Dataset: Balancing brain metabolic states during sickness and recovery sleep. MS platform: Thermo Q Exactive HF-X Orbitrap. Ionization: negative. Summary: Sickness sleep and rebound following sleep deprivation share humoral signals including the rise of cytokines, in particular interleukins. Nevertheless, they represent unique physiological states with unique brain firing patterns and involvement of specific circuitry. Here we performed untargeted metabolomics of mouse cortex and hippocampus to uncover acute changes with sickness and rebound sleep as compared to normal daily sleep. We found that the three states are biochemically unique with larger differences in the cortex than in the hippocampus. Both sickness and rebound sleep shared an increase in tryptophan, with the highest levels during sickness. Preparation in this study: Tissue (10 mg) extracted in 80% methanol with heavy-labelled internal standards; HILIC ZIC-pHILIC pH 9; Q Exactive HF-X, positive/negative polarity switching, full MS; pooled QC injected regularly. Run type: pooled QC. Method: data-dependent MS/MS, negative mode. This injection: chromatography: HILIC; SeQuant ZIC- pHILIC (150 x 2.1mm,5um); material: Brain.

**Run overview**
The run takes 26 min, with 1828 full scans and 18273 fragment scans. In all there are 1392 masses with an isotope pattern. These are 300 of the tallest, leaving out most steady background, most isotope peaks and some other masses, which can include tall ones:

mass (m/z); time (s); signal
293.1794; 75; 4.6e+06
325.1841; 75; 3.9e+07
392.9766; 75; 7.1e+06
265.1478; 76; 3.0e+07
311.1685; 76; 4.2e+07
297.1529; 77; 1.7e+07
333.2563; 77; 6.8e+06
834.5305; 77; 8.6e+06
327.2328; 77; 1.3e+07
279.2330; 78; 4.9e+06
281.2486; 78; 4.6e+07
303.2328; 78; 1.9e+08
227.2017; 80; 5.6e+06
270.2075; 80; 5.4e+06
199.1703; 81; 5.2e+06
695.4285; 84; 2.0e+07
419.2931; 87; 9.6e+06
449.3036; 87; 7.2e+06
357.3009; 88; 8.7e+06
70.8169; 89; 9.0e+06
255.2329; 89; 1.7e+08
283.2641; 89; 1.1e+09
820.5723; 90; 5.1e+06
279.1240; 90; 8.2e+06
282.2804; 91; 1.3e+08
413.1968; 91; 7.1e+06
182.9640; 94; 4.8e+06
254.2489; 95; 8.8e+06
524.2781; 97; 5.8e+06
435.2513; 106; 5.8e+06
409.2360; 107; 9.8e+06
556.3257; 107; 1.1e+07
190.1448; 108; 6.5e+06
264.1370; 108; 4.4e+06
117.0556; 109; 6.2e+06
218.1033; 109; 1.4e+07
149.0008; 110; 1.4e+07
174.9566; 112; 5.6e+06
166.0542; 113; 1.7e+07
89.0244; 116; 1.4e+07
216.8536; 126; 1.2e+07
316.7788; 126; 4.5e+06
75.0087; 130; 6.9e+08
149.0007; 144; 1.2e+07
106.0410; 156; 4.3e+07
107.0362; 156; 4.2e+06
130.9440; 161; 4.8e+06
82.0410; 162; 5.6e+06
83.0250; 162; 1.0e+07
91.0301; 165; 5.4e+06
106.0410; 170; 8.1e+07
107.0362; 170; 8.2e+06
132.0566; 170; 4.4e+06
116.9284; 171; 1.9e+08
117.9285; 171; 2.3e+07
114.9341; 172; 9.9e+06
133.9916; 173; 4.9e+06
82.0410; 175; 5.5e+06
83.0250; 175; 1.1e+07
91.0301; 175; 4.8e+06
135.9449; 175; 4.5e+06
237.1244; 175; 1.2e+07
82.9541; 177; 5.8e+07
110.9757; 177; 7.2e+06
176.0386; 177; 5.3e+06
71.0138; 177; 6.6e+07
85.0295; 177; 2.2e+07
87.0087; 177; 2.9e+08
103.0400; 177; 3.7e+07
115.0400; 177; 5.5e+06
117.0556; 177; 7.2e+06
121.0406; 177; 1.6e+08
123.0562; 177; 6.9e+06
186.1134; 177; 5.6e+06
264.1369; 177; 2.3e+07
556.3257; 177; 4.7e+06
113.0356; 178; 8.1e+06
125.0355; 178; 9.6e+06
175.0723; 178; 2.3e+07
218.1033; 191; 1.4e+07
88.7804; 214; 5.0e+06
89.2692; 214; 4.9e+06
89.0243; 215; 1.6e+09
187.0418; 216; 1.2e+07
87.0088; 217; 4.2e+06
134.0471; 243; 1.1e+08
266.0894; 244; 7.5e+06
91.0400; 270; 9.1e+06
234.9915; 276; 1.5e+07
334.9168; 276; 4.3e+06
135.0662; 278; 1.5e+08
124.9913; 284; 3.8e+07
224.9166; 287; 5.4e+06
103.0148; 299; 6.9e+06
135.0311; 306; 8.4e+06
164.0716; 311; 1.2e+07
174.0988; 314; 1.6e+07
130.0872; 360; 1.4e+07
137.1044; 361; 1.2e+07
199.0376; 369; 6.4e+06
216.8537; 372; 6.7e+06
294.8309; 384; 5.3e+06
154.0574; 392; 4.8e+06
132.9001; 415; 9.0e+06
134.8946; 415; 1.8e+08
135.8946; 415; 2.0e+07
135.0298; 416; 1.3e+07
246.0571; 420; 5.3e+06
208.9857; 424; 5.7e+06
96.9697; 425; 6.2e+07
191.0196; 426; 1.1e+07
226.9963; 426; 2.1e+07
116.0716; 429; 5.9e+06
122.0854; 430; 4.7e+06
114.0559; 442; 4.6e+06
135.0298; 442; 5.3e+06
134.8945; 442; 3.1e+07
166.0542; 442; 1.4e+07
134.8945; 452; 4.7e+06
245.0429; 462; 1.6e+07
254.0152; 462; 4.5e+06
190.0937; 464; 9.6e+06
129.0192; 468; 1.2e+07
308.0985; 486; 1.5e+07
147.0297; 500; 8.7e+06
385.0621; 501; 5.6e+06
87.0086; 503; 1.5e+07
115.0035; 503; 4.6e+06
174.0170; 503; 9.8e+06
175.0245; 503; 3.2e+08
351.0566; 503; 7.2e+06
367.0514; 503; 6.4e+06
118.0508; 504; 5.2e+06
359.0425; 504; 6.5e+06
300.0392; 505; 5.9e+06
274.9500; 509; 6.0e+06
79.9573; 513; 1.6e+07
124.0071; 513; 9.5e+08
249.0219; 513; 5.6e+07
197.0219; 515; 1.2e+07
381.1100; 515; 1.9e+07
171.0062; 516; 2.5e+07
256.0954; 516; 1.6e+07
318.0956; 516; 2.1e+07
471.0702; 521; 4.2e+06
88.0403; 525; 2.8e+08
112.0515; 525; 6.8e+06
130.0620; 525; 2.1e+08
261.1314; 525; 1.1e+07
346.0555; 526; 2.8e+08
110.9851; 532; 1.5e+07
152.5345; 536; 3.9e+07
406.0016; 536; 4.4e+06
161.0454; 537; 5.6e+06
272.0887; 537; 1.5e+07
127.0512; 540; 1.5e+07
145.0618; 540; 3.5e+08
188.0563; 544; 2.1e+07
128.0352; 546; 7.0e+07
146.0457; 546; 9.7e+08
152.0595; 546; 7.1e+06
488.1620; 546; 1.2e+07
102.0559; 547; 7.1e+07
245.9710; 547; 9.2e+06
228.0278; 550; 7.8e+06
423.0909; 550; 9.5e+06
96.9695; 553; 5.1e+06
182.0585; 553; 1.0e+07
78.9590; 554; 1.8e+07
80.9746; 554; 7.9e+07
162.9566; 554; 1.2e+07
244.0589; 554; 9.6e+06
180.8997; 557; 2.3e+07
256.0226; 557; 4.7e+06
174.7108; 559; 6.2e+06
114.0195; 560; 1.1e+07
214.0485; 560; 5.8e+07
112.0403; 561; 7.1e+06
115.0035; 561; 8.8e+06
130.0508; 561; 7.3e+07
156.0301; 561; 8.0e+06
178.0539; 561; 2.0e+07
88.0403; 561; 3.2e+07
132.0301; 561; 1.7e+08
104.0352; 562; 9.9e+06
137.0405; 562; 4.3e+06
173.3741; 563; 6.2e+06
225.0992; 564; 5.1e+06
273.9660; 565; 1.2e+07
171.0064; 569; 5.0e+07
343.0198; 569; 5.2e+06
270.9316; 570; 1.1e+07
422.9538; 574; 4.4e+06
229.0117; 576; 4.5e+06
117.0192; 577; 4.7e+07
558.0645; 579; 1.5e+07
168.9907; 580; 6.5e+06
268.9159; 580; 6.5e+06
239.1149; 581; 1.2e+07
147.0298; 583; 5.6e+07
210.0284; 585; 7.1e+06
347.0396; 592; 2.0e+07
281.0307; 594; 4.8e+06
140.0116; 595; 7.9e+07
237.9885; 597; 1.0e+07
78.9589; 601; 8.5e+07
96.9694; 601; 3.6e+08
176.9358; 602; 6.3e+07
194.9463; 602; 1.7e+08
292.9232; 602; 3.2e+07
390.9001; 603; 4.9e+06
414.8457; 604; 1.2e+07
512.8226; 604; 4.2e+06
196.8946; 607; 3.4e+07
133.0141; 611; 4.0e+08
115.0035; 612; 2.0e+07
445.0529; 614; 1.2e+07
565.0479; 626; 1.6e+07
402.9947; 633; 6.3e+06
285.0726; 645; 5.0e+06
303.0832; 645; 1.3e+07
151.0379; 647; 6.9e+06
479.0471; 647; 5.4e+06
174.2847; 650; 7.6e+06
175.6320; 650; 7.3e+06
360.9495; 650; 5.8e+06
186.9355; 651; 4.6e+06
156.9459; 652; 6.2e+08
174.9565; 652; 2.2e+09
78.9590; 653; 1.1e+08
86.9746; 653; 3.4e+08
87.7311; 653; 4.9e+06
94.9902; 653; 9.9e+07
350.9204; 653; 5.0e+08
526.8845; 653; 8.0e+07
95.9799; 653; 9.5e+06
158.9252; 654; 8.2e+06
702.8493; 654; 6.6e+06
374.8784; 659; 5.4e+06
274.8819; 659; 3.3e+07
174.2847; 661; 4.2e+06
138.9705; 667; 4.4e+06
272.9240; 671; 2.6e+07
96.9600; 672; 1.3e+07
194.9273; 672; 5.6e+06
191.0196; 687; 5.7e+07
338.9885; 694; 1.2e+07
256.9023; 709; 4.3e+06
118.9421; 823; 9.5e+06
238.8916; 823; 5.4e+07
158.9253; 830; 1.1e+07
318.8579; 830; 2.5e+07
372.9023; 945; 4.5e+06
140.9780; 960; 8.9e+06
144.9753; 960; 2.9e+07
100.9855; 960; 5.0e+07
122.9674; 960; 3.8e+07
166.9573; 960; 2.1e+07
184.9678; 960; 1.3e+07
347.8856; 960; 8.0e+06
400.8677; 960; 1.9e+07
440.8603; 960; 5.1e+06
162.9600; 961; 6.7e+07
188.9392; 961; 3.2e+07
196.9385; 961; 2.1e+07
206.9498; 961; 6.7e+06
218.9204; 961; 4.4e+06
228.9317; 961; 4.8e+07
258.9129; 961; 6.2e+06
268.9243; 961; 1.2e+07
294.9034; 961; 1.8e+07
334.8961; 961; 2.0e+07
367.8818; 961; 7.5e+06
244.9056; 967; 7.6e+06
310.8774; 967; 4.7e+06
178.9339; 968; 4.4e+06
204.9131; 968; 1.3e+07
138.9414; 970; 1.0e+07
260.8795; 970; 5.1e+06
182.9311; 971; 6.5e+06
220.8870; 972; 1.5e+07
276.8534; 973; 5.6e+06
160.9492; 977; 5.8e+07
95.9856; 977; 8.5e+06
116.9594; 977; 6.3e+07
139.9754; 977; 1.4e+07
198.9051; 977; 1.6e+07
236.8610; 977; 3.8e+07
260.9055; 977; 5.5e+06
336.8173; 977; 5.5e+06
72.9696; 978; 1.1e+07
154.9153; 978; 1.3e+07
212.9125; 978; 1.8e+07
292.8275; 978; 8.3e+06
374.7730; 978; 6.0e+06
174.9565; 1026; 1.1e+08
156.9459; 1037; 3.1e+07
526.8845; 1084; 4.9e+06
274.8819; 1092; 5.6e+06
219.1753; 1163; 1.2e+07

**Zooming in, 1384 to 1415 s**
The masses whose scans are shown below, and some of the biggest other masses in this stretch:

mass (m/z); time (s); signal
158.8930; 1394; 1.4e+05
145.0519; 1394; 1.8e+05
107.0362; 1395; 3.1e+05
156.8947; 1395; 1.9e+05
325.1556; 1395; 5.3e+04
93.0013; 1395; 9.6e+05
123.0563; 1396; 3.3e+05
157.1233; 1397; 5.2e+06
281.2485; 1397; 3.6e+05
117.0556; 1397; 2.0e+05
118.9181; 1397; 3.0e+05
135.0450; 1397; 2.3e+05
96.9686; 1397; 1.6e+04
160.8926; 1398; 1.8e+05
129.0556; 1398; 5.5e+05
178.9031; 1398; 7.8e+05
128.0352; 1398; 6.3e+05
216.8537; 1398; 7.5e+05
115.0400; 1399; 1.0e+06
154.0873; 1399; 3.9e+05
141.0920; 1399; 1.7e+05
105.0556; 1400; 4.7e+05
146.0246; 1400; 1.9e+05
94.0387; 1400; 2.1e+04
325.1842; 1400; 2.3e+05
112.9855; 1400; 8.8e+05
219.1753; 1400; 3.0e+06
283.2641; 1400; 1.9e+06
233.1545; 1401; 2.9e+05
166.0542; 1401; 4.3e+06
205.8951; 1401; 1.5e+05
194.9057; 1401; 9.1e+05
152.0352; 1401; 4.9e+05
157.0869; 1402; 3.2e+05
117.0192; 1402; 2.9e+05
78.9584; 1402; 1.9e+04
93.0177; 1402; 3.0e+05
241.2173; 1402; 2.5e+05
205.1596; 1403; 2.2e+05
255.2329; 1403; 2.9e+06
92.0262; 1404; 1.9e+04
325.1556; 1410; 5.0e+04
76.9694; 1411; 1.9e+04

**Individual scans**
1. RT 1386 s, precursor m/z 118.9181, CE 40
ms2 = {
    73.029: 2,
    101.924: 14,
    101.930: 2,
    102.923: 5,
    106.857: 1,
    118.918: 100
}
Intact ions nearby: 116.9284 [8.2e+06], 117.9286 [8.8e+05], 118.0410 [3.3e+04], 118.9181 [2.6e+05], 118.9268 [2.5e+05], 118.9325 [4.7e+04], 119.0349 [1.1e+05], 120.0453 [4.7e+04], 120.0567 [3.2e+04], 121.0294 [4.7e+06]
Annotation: Reads as inorganic or metal-containing ion. Estimated probability 0.80. The spectrum may be mixed.

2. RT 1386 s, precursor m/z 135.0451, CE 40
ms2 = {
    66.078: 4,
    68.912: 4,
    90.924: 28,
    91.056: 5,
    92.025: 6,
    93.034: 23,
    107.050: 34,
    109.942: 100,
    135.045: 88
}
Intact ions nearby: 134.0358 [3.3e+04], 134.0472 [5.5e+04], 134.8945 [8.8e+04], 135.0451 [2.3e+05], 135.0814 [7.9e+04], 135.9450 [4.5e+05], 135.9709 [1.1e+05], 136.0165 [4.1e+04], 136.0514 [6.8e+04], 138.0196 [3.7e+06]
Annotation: Likely formula C8H8O2 ([M-H]-, ion C8H7O2-). The spectrum may be mixed.

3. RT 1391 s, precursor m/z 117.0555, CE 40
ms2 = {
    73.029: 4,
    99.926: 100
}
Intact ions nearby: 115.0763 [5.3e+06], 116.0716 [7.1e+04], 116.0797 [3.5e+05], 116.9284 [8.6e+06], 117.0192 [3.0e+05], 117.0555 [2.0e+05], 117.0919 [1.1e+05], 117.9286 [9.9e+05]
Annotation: Ion formula probably C5H9O3-. Another ion of the same compound would help confirm this. The spectrum may be mixed.

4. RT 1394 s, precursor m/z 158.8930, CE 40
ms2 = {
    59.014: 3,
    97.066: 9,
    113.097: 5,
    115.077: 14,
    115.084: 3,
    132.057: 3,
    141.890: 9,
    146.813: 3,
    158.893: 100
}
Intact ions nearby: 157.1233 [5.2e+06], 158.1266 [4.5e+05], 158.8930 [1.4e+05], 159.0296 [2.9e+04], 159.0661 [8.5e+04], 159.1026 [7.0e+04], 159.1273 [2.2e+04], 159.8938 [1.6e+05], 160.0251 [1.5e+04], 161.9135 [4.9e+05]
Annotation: Unknown. The spectrum may be mixed.

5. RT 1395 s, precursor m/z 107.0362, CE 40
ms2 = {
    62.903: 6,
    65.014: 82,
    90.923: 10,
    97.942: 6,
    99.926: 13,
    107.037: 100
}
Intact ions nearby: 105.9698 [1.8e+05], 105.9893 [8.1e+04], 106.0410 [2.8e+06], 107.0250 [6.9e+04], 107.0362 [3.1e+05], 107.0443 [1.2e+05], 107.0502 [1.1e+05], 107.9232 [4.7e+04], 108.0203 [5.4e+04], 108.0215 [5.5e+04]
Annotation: Likely formula C4H4N4 ([M-H]-, ion C4H3N4-). Estimated probability 0.86. The spectrum may be mixed.
Annotated peaks:
- 65.014: C3HN2- (CH2N2 lost)
- 107.037: C4H3N4- precursor

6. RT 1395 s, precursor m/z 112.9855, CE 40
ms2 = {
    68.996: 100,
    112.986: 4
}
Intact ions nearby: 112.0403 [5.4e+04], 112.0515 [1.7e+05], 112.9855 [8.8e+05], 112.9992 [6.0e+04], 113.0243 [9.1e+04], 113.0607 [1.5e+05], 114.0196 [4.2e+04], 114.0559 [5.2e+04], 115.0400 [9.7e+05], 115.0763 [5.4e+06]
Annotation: Tentatively Trifluoroacetic acid, O=C(O)C(F)(F)F or a related isomer (C2HF3O2, [M-H]-). Estimated probability 0.52. Class: Carboxylic acids and derivatives.
Annotated peaks:
- 68.996: CF3- (CO2 lost)
- 112.986: C2F3O2- precursor
Chance of each structure for C2HF3O2 [M-H]-:
- 49% Trifluoroacetic acid, O=C(O)C(F)(F)F
- 51% other

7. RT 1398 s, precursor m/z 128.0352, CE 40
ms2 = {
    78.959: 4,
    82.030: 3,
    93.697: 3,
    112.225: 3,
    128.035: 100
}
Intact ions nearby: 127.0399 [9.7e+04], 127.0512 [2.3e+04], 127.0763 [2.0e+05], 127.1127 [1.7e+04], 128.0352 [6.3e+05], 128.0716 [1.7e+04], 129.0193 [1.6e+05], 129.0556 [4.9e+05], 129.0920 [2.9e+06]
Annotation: The ion is C5H6NO3-. A better scan would help confirm this.

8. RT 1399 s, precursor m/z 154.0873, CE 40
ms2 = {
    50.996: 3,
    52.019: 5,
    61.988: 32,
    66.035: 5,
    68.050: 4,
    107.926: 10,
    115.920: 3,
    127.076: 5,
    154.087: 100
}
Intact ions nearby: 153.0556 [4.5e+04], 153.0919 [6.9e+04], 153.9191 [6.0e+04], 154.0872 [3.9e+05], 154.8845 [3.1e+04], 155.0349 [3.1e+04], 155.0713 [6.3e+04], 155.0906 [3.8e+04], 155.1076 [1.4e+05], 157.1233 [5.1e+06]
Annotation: Ion formula probably C8H12NO2-.

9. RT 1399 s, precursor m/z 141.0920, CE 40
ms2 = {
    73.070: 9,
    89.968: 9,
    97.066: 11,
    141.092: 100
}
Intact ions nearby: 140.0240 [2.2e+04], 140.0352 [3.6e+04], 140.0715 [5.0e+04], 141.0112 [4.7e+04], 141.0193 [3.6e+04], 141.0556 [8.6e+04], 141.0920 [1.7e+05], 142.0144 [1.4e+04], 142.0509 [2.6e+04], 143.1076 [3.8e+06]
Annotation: Likely formula C8H14O2 ([M-H]-, ion C8H13O2-). The spectrum may be mixed.

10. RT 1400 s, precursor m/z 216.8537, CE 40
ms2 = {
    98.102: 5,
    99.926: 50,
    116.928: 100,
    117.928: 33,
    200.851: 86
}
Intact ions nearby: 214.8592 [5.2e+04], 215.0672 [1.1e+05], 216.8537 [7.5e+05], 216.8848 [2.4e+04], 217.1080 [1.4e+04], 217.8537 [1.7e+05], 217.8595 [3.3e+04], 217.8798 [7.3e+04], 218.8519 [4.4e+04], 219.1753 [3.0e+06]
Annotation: Reads as inorganic or metal-containing ion. Estimated probability 0.80.

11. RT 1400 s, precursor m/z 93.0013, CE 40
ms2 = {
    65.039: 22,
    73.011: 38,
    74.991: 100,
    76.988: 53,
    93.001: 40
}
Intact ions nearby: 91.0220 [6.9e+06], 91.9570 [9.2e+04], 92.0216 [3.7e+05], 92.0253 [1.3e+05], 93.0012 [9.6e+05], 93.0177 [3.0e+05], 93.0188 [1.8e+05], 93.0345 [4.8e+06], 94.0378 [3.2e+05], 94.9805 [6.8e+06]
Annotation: Ion formula probably C2H5O2S-. Another ion of the same compound would help confirm this. The spectrum may be mixed.

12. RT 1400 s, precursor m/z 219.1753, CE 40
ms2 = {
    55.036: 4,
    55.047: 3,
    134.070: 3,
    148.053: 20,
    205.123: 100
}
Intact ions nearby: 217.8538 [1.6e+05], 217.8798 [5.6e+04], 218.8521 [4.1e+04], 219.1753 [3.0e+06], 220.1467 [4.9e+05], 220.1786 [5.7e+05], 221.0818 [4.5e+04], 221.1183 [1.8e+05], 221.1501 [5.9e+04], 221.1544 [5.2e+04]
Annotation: Ion formula probably C15H23O-. Some main peaks are unassigned, so the spectrum may be mixed.

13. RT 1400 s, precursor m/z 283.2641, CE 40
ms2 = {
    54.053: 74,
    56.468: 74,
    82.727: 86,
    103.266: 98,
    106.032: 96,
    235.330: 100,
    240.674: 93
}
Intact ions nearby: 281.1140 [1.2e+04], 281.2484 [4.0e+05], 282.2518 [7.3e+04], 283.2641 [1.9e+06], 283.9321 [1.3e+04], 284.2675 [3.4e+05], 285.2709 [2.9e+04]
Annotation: The ion is C18H35O2-. A better scan would help confirm this. Some main peaks are unassigned, so the spectrum may be mixed.

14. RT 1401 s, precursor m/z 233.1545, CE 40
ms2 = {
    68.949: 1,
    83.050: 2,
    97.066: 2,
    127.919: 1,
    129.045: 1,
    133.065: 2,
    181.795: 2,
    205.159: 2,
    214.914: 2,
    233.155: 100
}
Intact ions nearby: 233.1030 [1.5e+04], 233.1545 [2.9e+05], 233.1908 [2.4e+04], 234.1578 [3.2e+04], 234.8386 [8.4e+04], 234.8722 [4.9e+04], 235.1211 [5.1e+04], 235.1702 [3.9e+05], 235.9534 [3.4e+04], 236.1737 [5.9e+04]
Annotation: Ion formula probably C15H21O2-.

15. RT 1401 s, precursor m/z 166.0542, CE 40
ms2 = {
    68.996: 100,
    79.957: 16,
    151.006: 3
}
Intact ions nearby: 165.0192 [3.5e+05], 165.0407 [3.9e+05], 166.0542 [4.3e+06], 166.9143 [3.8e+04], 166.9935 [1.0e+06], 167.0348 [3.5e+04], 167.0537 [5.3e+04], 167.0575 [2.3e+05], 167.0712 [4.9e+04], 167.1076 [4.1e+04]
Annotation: Ion formula probably C5H12NO3S-. A better scan would help confirm this. Some main peaks are unassigned, so the spectrum may be mixed.

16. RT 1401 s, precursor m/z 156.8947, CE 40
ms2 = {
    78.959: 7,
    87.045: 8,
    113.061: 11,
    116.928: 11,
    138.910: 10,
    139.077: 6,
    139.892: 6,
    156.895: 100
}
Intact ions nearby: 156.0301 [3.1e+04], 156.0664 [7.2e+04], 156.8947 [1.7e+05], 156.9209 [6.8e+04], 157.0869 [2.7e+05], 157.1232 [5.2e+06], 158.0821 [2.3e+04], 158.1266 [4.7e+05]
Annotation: Reads as inorganic or metal-containing ion. Estimated probability 0.80. The spectrum may be mixed.

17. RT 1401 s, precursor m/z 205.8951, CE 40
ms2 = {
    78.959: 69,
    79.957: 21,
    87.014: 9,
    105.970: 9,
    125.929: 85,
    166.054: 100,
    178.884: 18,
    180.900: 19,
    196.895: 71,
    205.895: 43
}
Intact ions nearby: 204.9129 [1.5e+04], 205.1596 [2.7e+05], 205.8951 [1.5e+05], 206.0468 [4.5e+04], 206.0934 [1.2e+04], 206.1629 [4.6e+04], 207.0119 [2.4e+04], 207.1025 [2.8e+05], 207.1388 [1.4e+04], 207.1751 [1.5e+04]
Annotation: Reads as inorganic or metal-containing ion. Estimated probability 0.80.

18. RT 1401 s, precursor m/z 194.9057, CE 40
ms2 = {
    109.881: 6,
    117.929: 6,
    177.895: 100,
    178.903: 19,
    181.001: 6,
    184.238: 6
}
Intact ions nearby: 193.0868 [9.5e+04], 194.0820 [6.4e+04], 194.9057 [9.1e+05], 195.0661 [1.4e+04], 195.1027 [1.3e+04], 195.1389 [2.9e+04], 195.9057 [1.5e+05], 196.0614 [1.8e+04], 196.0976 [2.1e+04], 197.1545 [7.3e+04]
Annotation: Reads as inorganic or metal-containing ion. Estimated probability 0.80.

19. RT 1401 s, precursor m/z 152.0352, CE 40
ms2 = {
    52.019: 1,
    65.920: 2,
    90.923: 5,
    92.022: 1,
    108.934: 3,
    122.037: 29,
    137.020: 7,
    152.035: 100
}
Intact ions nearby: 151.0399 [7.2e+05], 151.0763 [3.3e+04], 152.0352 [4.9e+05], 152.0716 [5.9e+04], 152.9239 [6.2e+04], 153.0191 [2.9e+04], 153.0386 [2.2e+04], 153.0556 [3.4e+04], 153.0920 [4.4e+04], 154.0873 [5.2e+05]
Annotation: Likely formula C7H7NO3 ([M-H]-, ion C7H6NO3-).

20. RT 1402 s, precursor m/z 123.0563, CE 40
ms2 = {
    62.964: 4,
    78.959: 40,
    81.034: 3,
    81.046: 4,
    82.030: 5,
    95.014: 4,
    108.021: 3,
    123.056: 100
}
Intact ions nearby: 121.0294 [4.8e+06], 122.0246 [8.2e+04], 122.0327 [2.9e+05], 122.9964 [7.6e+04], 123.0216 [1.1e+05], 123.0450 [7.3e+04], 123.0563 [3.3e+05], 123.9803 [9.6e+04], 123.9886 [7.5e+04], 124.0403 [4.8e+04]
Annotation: Likely formula C6H8N2O ([M-H]-, ion C6H7N2O-). The spectrum may be mixed.

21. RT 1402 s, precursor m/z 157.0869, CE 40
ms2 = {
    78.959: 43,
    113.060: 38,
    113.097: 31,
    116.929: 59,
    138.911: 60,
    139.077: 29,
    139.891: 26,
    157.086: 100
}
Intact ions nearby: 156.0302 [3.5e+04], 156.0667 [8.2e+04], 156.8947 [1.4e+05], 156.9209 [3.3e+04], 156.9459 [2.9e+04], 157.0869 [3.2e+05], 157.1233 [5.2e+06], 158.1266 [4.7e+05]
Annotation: Likely formula C8H14O3 ([M-H]-, ion C8H13O3-). The spectrum may be mixed.

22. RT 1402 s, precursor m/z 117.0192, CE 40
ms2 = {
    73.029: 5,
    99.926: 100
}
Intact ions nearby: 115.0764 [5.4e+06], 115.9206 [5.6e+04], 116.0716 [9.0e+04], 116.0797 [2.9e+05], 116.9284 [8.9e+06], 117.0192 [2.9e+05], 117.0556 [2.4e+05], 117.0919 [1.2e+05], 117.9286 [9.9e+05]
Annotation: The ion is C4H5O4-. The spectrum may be mixed.

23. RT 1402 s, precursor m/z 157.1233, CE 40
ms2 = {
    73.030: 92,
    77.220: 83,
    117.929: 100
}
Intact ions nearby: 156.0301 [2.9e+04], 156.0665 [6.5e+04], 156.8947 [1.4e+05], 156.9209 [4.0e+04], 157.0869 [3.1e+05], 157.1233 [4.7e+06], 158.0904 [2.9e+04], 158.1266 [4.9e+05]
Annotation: The ion is C9H17O2-. A better scan would help confirm this. Some main peaks are unassigned, so the spectrum may be mixed.

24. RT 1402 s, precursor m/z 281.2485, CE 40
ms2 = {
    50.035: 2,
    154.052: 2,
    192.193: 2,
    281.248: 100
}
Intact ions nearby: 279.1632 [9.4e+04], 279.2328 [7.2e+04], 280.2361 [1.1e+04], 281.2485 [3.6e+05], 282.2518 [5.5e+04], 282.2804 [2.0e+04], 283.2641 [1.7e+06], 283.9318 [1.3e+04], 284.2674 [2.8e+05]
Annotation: Likely formula C18H34O2 ([M-H]-, ion C18H33O2-).

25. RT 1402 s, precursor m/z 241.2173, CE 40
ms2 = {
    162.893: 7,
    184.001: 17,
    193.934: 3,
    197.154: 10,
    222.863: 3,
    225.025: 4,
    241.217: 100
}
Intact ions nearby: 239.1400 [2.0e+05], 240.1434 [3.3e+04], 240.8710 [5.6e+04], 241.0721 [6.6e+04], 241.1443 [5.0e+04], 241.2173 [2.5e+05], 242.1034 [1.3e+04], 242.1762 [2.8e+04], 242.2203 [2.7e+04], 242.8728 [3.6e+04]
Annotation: Likely formula C15H30O2 ([M-H]-, ion C15H29O2-).

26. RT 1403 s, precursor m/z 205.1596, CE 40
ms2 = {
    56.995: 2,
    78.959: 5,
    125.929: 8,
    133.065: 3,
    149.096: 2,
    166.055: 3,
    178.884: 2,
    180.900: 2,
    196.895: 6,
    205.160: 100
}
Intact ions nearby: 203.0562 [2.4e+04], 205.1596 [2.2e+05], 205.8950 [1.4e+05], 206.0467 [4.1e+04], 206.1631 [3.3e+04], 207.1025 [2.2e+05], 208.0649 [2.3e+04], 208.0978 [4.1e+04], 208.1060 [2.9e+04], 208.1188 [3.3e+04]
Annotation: Ion formula probably C14H21O-. Possibly formed in the source.

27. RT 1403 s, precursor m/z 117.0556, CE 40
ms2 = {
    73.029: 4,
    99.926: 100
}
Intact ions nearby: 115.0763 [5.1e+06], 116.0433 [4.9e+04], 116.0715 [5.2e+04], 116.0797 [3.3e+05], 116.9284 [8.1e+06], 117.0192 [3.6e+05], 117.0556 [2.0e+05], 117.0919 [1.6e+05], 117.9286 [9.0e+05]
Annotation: Ion formula probably C5H9O3-. Another ion of the same compound would help confirm this. The spectrum may be mixed.

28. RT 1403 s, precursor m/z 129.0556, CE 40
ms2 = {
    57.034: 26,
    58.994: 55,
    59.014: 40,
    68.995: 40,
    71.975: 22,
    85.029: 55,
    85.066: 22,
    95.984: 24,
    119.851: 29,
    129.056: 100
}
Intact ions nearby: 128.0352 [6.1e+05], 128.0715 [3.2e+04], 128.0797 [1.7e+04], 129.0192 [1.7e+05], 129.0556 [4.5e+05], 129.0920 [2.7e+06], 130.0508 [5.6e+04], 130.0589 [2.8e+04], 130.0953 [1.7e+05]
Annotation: Ion formula probably C6H9O3-. The spectrum may be mixed.

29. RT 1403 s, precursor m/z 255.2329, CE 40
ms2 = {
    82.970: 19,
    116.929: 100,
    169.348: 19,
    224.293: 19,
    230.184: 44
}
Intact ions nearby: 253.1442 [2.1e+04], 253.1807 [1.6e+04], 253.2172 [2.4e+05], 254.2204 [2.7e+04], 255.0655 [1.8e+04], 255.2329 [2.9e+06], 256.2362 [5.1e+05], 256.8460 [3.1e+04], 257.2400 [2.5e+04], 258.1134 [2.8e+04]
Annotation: The ion is C16H31O2-. Some main peaks are unassigned, so the spectrum may be mixed.

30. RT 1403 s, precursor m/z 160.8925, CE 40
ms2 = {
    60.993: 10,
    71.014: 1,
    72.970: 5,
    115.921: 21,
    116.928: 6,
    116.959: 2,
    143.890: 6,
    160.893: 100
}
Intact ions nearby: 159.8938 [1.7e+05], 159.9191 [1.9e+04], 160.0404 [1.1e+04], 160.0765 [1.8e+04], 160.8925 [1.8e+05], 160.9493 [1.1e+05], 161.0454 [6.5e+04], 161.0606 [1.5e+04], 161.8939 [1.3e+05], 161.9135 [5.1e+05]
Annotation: Reads as inorganic or metal-containing ion. Estimated probability 0.80. The spectrum may be mixed.

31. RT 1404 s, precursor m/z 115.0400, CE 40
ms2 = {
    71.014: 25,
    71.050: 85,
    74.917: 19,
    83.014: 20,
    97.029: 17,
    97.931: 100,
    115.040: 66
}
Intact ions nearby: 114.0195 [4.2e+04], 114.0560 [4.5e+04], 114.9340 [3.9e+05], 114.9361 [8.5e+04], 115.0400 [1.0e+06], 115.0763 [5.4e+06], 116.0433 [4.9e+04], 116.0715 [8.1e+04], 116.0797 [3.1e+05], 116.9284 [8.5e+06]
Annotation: Likely formula C5H8O3 ([M-H]-, ion C5H7O3-). Estimated probability 0.95. The spectrum may be mixed.
Annotated peaks:
- 71.014: C3H3O2- (C2H4O lost)
- 71.050: C4H7O- (CO2 lost)
- 83.014: C4H3O2- (CH4O lost)
- 97.029: C5H5O2- (H2O lost)
- 115.040: C5H7O3- precursor
Chance of each structure for C5H8O3 [M-H]-:
- 15% 5-oxopentanoate, O=CCCCC(=O)O
- 7% 4-hydroxypent-2-enoic acid, CC(O)C=CC(=O)O
- 7% 3-hydroxypent-3-enoic acid, CC=C(O)CC(=O)O
- 71% other

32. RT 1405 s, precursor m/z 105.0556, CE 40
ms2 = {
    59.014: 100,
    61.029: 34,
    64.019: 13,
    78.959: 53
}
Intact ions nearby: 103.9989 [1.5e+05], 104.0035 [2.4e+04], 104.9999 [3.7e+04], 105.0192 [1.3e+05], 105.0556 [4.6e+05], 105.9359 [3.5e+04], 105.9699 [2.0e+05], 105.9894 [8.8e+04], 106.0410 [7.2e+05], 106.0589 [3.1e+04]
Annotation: Tentatively Diethylene glycol, OCCOCCO or a related isomer (C4H10O3, [M-H]-). Estimated probability 0.51. Class: Organooxygen compounds.
Annotated peaks:
- 59.014: C2H3O2- (C2H6O lost)
- 61.029: C2H5O2- (C2H4O lost)
Chance of each structure for C4H10O3 [M-H]-:
- 46% Diethylene glycol, OCCOCCO
- 54% other

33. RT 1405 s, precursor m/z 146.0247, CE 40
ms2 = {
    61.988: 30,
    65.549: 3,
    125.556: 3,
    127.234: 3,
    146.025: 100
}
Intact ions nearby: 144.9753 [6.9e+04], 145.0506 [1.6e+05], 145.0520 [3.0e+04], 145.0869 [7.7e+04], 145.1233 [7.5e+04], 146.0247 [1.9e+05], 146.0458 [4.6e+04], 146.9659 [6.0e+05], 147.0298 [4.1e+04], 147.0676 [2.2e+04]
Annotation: The ion is C8H4NO2-. A better scan would help confirm this.

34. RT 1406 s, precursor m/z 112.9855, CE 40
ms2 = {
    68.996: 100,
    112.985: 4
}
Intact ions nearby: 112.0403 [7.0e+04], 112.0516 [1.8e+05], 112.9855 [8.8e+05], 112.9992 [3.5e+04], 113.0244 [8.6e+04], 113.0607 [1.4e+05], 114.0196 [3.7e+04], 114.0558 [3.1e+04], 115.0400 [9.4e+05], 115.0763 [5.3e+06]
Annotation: Tentatively Trifluoroacetic acid, O=C(O)C(F)(F)F or a related isomer (C2HF3O2, [M-H]-). Estimated probability 0.52. Class: Carboxylic acids and derivatives.
Annotated peaks:
- 68.996: CF3- (CO2 lost)
- 112.985: C2F3O2- precursor
Chance of each structure for C2HF3O2 [M-H]-:
- 49% Trifluoroacetic acid, O=C(O)C(F)(F)F
- 51% other

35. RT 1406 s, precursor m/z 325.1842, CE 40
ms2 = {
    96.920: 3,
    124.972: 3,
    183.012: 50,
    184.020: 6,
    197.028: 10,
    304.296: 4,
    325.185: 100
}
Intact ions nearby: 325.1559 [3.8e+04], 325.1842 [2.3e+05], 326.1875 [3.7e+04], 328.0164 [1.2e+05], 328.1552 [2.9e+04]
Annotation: Tentatively 4-dodecan-6-ylbenzenesulfonic acid, CCCCCCC(CCCCC)c1ccc(S(=O)(=O)O)cc1 or a related isomer (C18H30O3S, [M-H]-). Estimated probability 0.52. Class: Benzene and substituted derivatives.
Annotated peaks:
- 183.012: C8H7O3S-
- 184.020: C8H8O3S-•
- 197.028: C9H9O3S-
- 325.185: C18H29O3S- precursor

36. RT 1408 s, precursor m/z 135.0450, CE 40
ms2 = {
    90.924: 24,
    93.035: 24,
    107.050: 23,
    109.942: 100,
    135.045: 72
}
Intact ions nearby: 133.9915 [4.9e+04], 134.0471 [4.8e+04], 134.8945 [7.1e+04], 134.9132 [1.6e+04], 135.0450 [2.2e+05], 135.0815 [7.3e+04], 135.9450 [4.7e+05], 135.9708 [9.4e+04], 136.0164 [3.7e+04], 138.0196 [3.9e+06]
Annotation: Likely formula C8H8O2 ([M-H]-, ion C8H7O2-).

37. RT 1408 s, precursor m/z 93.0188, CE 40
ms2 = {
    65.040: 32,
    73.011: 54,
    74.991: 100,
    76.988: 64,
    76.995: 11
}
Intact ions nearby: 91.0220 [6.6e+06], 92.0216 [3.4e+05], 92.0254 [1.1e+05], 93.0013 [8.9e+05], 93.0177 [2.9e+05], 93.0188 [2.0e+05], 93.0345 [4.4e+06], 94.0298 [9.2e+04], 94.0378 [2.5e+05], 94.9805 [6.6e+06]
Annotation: Neutral losses: HF to 73.011. The spectrum may be mixed.

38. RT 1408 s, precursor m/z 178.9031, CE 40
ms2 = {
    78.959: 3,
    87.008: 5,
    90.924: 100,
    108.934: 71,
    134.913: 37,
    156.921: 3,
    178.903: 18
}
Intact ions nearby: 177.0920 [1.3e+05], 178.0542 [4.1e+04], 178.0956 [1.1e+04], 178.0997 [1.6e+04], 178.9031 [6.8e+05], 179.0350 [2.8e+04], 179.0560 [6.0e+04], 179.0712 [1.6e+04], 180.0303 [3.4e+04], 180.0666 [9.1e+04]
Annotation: Reads as inorganic or metal-containing ion. Estimated probability 0.80.

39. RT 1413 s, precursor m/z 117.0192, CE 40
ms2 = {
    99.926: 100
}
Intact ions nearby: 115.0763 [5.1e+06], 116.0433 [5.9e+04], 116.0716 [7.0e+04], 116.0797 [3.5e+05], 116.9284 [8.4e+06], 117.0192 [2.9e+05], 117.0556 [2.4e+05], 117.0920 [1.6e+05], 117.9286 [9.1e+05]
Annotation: The ion is C4H5O4-. The spectrum may be mixed.

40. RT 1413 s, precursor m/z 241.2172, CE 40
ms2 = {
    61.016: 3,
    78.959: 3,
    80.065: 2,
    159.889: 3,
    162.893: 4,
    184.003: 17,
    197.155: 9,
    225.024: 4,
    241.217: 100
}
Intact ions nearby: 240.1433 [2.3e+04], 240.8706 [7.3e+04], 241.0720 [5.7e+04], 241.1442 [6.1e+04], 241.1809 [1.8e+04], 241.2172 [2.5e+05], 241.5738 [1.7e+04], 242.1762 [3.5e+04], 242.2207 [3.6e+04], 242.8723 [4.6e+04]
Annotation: Likely formula C15H30O2 ([M-H]-, ion C15H29O2-).

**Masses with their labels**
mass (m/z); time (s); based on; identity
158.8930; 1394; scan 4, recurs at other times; unknown (perhaps background, or a peak's tail)
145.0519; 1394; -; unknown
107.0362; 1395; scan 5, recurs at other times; probably C4H4N4 [M-H]- (the spectrum may be mixed) (perhaps background, or a peak's tail)
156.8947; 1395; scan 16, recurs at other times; probably an inorganic or metal-containing ion (perhaps background, or a peak's tail)
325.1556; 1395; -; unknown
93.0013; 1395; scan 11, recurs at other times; tentatively C2H5O2S- (the spectrum may be mixed) (perhaps background, or a peak's tail)
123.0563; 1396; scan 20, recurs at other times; probably C6H8N2O [M-H]- (the spectrum may be mixed) (perhaps background, or a peak's tail)
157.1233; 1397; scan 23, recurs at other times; probably C9H17O2- (the spectrum may be mixed) (perhaps background, or a peak's tail)
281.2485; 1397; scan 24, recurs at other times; probably C18H34O2 [M-H]- (perhaps background, or a peak's tail)
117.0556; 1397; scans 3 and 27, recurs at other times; tentatively C5H9O3- (the spectrum may be mixed) (perhaps background, or a peak's tail)
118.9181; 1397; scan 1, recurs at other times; probably an inorganic or metal-containing ion (perhaps background, or a peak's tail)
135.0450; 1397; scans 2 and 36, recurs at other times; probably C8H8O2 [M-H]- (the spectrum may be mixed) (perhaps background, or a peak's tail)
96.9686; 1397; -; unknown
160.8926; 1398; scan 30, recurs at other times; probably an inorganic or metal-containing ion (perhaps background, or a peak's tail)
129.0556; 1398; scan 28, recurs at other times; tentatively C6H9O3- (the spectrum may be mixed) (perhaps background, or a peak's tail)
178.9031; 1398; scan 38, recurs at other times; probably an inorganic or metal-containing ion (perhaps background, or a peak's tail)
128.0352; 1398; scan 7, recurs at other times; probably C5H6NO3- (perhaps background, or a peak's tail)
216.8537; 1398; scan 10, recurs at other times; probably an inorganic or metal-containing ion (perhaps background, or a peak's tail)
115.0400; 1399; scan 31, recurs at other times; probably C5H8O3 [M-H]- (the spectrum may be mixed) (perhaps background, or a peak's tail)
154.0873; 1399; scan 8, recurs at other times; tentatively C8H12NO2- (perhaps background, or a peak's tail)
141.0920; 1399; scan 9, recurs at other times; probably C8H14O2 [M-H]- (the spectrum may be mixed) (perhaps background, or a peak's tail)
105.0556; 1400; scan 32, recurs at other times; tentatively Diethylene glycol or an isomer, C4H10O3 [M-H]-, usually a lab contaminant (perhaps background, or a peak's tail)
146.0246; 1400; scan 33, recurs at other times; probably C8H4NO2- (perhaps background, or a peak's tail)
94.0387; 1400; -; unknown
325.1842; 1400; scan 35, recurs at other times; tentatively 4-dodecan-6-ylbenzenesulfonic acid or an isomer, C18H30O3S [M-H]-, usually a lab contaminant (perhaps background, or a peak's tail)
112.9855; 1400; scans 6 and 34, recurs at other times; tentatively Trifluoroacetic acid or an isomer, C2HF3O2 [M-H]-, usually a lab contaminant (perhaps background, or a peak's tail)
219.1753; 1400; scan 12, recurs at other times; tentatively C15H23O- (the spectrum may be mixed) (perhaps background, or a peak's tail)
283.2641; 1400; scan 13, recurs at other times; probably C18H35O2- (the spectrum may be mixed) (perhaps background, or a peak's tail)
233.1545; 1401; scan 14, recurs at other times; tentatively C15H21O2- (perhaps background, or a peak's tail)
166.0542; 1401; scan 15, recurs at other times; tentatively C5H12NO3S- (the spectrum may be mixed) (perhaps background, or a peak's tail)
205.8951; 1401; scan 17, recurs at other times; probably an inorganic or metal-containing ion (perhaps background, or a peak's tail)
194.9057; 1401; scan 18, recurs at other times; probably an inorganic or metal-containing ion (perhaps background, or a peak's tail)
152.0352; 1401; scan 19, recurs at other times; probably C7H7NO3 [M-H]- (perhaps background, or a peak's tail)
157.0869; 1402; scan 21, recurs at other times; probably C8H14O3 [M-H]- (the spectrum may be mixed) (perhaps background, or a peak's tail)
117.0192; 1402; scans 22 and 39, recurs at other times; probably C4H5O4- (the spectrum may be mixed) (perhaps background, or a peak's tail)
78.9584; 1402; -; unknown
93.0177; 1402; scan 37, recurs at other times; unknown (perhaps background, or a peak's tail)
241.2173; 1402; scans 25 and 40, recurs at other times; probably C15H30O2 [M-H]- (perhaps background, or a peak's tail)
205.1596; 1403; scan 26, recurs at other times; tentatively C14H21O- (perhaps background, or a peak's tail)
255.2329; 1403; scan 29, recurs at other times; probably C16H31O2- (the spectrum may be mixed) (perhaps background, or a peak's tail)
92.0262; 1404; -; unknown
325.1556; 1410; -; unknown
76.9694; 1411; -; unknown